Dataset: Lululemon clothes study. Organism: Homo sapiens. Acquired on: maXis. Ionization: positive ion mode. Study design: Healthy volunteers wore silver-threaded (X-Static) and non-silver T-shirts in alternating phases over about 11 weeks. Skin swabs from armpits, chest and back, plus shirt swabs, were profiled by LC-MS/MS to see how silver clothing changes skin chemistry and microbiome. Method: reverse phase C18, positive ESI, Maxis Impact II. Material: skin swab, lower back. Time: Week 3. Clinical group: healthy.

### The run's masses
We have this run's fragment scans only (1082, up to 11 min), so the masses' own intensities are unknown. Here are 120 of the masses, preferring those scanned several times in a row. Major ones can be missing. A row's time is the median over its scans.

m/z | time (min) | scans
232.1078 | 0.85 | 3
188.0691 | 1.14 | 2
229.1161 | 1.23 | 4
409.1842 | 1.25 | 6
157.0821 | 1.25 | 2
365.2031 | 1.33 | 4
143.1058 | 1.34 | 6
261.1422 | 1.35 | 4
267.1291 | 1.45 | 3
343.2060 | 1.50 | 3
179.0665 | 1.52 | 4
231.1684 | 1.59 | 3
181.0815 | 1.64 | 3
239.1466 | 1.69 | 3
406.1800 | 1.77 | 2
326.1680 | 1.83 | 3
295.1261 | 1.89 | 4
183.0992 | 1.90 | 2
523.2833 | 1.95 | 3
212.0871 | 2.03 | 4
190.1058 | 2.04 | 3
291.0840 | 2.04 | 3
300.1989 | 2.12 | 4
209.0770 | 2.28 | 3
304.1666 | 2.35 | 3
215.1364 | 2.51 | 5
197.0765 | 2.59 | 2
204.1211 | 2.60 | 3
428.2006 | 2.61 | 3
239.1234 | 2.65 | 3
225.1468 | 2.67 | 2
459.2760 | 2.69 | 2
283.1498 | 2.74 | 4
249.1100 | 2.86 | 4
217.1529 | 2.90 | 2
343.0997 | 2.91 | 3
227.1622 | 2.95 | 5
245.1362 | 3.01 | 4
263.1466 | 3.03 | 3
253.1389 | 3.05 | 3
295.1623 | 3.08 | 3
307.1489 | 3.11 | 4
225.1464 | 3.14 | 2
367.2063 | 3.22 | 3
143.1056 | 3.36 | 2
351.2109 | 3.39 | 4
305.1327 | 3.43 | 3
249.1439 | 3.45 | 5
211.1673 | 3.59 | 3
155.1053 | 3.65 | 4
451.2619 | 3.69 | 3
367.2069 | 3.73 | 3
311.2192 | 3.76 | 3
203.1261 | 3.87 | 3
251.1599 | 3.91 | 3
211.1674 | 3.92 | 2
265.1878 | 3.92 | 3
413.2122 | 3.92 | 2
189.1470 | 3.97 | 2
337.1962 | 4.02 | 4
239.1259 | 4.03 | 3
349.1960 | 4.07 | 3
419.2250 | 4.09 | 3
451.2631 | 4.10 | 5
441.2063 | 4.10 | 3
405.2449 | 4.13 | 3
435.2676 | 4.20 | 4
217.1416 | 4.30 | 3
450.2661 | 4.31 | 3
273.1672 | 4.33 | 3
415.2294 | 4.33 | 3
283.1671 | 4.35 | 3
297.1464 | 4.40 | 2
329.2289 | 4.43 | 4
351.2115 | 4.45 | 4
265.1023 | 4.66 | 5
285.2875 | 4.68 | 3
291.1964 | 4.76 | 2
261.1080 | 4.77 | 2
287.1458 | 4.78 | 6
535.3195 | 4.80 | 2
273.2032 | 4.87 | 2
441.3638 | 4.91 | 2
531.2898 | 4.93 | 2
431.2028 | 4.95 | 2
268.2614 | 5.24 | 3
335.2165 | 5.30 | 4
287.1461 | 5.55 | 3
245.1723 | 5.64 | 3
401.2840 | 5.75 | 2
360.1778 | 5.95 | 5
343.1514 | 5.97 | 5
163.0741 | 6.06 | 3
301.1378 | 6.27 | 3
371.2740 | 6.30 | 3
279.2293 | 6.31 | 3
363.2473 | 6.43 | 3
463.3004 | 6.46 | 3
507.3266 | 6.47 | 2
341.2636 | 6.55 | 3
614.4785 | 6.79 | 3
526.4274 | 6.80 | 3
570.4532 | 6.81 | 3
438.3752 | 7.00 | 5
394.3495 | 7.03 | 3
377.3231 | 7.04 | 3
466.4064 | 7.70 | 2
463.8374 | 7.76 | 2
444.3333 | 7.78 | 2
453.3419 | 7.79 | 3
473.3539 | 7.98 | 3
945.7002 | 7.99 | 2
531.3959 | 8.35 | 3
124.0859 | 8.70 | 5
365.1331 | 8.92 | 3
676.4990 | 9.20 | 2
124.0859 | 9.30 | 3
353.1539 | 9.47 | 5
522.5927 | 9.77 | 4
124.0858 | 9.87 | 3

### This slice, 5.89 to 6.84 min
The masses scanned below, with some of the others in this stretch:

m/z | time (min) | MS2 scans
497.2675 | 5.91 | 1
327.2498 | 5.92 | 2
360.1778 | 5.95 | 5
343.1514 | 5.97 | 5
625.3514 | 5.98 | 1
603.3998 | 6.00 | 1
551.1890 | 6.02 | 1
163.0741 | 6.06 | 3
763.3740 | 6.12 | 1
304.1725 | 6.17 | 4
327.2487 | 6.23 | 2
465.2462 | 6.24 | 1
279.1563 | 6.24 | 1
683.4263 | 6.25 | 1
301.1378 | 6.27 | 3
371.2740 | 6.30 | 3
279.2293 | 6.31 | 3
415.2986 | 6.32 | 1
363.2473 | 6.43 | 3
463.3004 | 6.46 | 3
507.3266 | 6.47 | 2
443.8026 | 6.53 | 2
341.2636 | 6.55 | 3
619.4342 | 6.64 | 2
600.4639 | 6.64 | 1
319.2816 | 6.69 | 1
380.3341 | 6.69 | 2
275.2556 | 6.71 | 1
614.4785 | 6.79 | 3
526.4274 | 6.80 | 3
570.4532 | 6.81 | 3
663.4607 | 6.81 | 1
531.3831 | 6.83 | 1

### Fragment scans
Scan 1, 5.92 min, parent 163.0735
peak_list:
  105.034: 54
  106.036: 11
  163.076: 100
Ion formula C10H11O2+; adduct and structure open. A better scan would help confirm this.
Candidates for C10H10O2 [M+H]+, with the chance of each: Benzoylacetone, CC(=O)CC(=O)c1ccccc1, p=0.33 | Allyl benzoate, C=CCOC(=O)c1ccccc1, p=0.14 | not listed, p=0.53
Peak formulas, by exact mass: 105.034 C7H5O+ loss of C3H6O | 163.076 C10H11O2+ precursor

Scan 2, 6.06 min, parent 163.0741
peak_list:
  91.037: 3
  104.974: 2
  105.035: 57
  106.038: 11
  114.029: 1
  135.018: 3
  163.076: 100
Ion formula C10H11O2+; adduct and structure open. A better scan would help confirm this.
Candidates for C10H10O2 [M+H]+, with the chance of each: Benzoylacetone, CC(=O)CC(=O)c1ccccc1, p=0.33 | Allyl benzoate, C=CCOC(=O)c1ccccc1, p=0.14 | not listed, p=0.53
Peak formulas, by exact mass: 105.035 C7H5O+ loss of C3H6O | 163.076 C10H11O2+ precursor

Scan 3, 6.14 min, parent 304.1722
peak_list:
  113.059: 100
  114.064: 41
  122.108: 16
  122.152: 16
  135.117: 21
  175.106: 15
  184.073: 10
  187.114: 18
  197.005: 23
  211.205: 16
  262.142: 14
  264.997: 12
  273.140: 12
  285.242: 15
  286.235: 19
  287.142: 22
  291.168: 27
Best ion formula, uncertain: C14H26NO6+. A better scan would help confirm this.
Peak formulas, by exact mass: 113.059 C6H9O2+ | 135.117 C10H15+ | 187.114 C13H15O+

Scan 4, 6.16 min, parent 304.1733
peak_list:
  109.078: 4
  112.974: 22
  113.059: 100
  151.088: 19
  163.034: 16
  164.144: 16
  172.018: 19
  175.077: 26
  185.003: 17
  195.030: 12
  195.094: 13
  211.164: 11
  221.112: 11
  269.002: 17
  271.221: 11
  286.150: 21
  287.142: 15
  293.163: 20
Best ion formula, uncertain: C14H26NO6+. A better scan would help confirm this. Much of the strong signal is not assigned to this ion.

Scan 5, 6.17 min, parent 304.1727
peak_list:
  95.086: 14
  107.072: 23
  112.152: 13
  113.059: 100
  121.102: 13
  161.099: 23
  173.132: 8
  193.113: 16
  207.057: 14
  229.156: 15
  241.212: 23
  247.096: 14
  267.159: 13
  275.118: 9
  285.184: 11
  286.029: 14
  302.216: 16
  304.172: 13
Best ion formula, uncertain: C14H26NO6+. A better scan would help confirm this.

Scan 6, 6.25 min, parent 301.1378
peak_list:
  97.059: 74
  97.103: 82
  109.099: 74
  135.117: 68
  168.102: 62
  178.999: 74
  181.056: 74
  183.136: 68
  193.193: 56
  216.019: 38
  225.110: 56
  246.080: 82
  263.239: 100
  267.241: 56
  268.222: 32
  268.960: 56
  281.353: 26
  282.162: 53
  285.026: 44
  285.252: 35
Best ion formula, uncertain: C16H22NaO4+. A better scan would help confirm this.

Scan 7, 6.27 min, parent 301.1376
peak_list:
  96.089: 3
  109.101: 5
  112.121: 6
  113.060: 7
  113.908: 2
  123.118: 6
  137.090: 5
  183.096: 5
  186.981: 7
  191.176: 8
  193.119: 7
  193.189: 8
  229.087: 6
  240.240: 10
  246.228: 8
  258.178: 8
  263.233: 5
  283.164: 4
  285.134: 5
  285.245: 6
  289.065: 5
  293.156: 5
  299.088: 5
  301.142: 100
Best ion formula, uncertain: C16H22NaO4+. A better scan would help confirm this.

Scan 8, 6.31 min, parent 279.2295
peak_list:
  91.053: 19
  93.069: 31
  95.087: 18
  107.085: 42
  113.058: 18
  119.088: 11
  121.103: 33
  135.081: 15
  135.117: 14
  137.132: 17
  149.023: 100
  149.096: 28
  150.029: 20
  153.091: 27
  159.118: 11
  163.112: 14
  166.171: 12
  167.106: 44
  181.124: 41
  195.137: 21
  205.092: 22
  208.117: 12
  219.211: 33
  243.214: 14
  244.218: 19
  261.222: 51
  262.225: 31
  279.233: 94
Ion formula C18H31O2+; adduct and structure open.
Peak formulas, by exact mass: 91.053 C7H7+ | 93.069 C7H9+ | 95.087 C7H11+ | 107.085 C8H11+ | 121.103 C9H13+ | 135.081 C9H11O+ | 135.117 C10H15+ | 137.132 C10H17+ | 149.096 C10H13O+ | 153.091 C9H13O2+ | 163.112 C11H15O+ | 167.106 C10H15O2+ | 181.124 C11H17O2+ loss of C7H14 | 195.137 C12H19O2+ loss of C6H12 | 219.211 C16H27+ loss of C2H4O2 | 243.214 C18H27+ loss of 2 H2O | 261.222 C18H29O+ loss of H2O | 279.233 C18H31O2+ precursor

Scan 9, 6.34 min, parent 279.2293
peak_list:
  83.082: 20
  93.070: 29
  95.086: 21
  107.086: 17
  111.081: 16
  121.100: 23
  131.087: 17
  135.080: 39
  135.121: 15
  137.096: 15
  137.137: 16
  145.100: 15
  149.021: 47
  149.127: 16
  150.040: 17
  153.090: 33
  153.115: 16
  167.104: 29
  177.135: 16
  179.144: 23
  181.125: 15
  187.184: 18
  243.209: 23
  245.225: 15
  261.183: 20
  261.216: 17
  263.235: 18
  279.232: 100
Best ion formula, uncertain: C18H31O2+.

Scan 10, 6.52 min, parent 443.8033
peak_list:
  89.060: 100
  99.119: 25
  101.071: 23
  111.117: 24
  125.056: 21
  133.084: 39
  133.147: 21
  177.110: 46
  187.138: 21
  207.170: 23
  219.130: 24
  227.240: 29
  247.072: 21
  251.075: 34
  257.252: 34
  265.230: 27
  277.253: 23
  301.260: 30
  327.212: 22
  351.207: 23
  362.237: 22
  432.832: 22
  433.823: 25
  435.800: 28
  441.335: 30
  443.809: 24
By mass alone: 111.117 C8H15+, 101.071 C4H9N2O+, 99.119 C7H15+, 89.060 C4H9O2+. Possible markers: 89.060 (polyethylene glycol unit). No formula scored well. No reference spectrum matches.

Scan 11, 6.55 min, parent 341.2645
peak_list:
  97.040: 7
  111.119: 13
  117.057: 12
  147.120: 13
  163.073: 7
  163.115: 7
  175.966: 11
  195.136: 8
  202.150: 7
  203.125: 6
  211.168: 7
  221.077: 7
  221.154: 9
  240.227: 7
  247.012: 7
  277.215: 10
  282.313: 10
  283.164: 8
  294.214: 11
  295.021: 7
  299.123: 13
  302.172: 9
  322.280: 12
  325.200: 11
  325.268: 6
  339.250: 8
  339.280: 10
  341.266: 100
Best ion formula, uncertain: C18H38NaO4+. This ion alone may not settle the call.

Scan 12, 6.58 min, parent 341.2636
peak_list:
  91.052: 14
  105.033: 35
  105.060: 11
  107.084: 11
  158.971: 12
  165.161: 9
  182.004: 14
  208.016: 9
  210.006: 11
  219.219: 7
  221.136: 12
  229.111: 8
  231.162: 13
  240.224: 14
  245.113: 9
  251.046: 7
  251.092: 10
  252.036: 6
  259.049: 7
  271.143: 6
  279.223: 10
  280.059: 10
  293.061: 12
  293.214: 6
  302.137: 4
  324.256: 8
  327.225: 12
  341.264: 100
Best ion formula, uncertain: C18H38NaO4+. This ion alone may not settle the call.

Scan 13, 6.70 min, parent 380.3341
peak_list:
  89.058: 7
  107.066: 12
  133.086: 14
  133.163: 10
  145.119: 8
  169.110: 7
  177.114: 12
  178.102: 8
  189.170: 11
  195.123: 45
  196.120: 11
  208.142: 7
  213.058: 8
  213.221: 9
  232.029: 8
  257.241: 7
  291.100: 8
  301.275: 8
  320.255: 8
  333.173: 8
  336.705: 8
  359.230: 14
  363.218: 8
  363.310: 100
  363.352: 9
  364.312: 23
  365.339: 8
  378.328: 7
Likely 3,6,9,12-Tetraoxatetracosan-1-ol, CCCCCCCCCCCCOCCOCCOCCOCCO or a close isomer (C20H42O5, [M+NH4]+).
Peak formulas, by exact mass: 195.123 C8H19O5+ | 196.120 C7H18NO5+ | 301.275 C18H37O3+ | 363.310 C20H43O5+ loss of NH3

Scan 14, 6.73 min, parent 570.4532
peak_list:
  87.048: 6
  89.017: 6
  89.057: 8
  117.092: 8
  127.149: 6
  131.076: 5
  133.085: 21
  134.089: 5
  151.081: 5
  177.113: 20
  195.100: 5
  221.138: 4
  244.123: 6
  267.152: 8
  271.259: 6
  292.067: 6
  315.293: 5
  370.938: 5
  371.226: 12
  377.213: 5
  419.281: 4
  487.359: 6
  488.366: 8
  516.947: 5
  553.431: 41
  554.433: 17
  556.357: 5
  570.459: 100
Ion formula C29H64NO9+; adduct and structure open. Likely class: Organooxygen compounds. A better scan would help confirm this.
Peak formulas, by exact mass: 117.092 C6H13O2+ | 127.149 C9H19+ | 133.085 C6H13O3+ | 177.113 C8H17O4+ | 195.100 C11H15O3+ | 221.138 C10H21O5+ | 371.226 C16H35O9+ | 553.431 C29H61O9+ loss of NH3 | 570.459 C29H64NO9+ precursor

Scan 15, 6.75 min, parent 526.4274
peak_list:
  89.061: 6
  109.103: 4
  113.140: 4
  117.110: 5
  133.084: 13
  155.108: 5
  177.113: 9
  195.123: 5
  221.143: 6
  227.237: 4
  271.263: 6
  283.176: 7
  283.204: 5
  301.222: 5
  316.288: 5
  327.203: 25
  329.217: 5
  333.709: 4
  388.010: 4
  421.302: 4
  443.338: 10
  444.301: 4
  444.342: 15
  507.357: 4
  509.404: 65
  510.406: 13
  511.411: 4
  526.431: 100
Ion C27H60NO8+, likely [M+NH4]+ of C27H56O8; structure open. A better scan would help confirm this.
Candidates for C27H56O8 [M+NH4]+, with the chance of each: CCCCCCCCCCCCCOCCOCCOCCOCCOCCOCCOCCO, p=0.18 | CC(C)CCCCCCCCCCOCCOCCOCCOCCOCCOCCOCCO, p=0.13 | not listed, p=0.69
Peak formulas, by exact mass: 109.103 C8H13+ | 155.108 C9H15O2+ | 195.123 C8H19O5+ | 227.237 C15H31O+ | 271.263 C17H35O2+ | 283.176 C12H27O7+ | 283.204 C20H27O+ | 327.203 C14H31O8+ | 509.404 C27H57O8+ loss of NH3 | 526.431 C27H60NO8+ precursor

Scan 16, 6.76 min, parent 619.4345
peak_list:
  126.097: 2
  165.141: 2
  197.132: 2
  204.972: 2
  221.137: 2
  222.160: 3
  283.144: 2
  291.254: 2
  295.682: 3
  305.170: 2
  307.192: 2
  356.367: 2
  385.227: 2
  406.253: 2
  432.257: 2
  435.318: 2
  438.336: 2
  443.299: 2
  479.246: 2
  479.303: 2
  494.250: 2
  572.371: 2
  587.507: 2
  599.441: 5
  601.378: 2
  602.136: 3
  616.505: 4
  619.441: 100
Best ion formula, uncertain: C31H64NaO10+. This ion alone may not settle the call.

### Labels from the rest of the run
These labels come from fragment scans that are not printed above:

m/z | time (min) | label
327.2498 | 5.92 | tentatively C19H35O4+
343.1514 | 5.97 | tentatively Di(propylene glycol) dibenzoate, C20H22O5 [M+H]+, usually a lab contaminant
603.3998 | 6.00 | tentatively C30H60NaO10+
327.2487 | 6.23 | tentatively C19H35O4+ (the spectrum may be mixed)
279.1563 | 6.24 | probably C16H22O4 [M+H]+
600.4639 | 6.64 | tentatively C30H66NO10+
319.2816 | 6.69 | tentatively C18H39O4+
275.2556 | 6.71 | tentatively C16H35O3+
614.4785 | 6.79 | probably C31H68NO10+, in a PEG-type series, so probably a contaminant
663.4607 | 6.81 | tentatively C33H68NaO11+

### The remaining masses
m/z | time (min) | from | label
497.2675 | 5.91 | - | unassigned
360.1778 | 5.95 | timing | probably [M+NH4]+ of the molecule that gives 343.1514 (tentatively Di(propylene glycol) dibenzoate), usually a lab contaminant
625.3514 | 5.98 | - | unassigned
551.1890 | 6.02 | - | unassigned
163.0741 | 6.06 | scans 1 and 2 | probably C10H11O2+
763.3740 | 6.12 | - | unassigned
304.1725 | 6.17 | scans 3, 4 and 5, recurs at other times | tentatively C14H26NO6+ (perhaps background, or a peak's tail)
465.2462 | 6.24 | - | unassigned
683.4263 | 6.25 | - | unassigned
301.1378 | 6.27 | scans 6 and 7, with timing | probably [M+Na]+ of the molecule that gives 279.1563 (C16H22O4)
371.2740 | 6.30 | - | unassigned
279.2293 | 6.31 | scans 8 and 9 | C18H31O2+
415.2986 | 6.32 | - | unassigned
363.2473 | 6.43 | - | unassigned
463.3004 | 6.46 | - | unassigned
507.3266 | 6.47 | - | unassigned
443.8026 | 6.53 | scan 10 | unassigned
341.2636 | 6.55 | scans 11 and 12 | tentatively C18H38NaO4+
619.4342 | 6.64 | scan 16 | tentatively C31H64NaO10+
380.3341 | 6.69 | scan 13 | likely 3,6,9,12-Tetraoxatetracosan-1-ol or an isomer, C20H42O5 [M+NH4]+, usually a lab contaminant
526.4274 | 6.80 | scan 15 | probably C27H56O8 [M+NH4]+, in a PEG-type series, so probably a contaminant
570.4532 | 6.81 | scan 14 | probably C29H64NO9+, in a PEG-type series, so probably a contaminant
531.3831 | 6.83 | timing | probably [M+Na]+ of the molecule that gives 526.4274 (C27H56O8), in a PEG-type series, so probably a contaminant

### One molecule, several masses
- At 5.97 min, 2 masses probably come from one molecule, tentatively Di(propylene glycol) dibenzoate (C20H22O5), usually a lab contaminant: 343.1514 [M+H]+ and 360.1778 [M+NH4]+.
- At 6.24 min, 2 masses probably come from one molecule, C16H22O4: 279.1563 [M+H]+ and 301.1378 [M+Na]+.
- At 6.80 min, 2 masses probably come from one molecule, C27H56O8, in a PEG-type series, so probably a contaminant: 526.4274 [M+NH4]+ and 531.3831 [M+Na]+.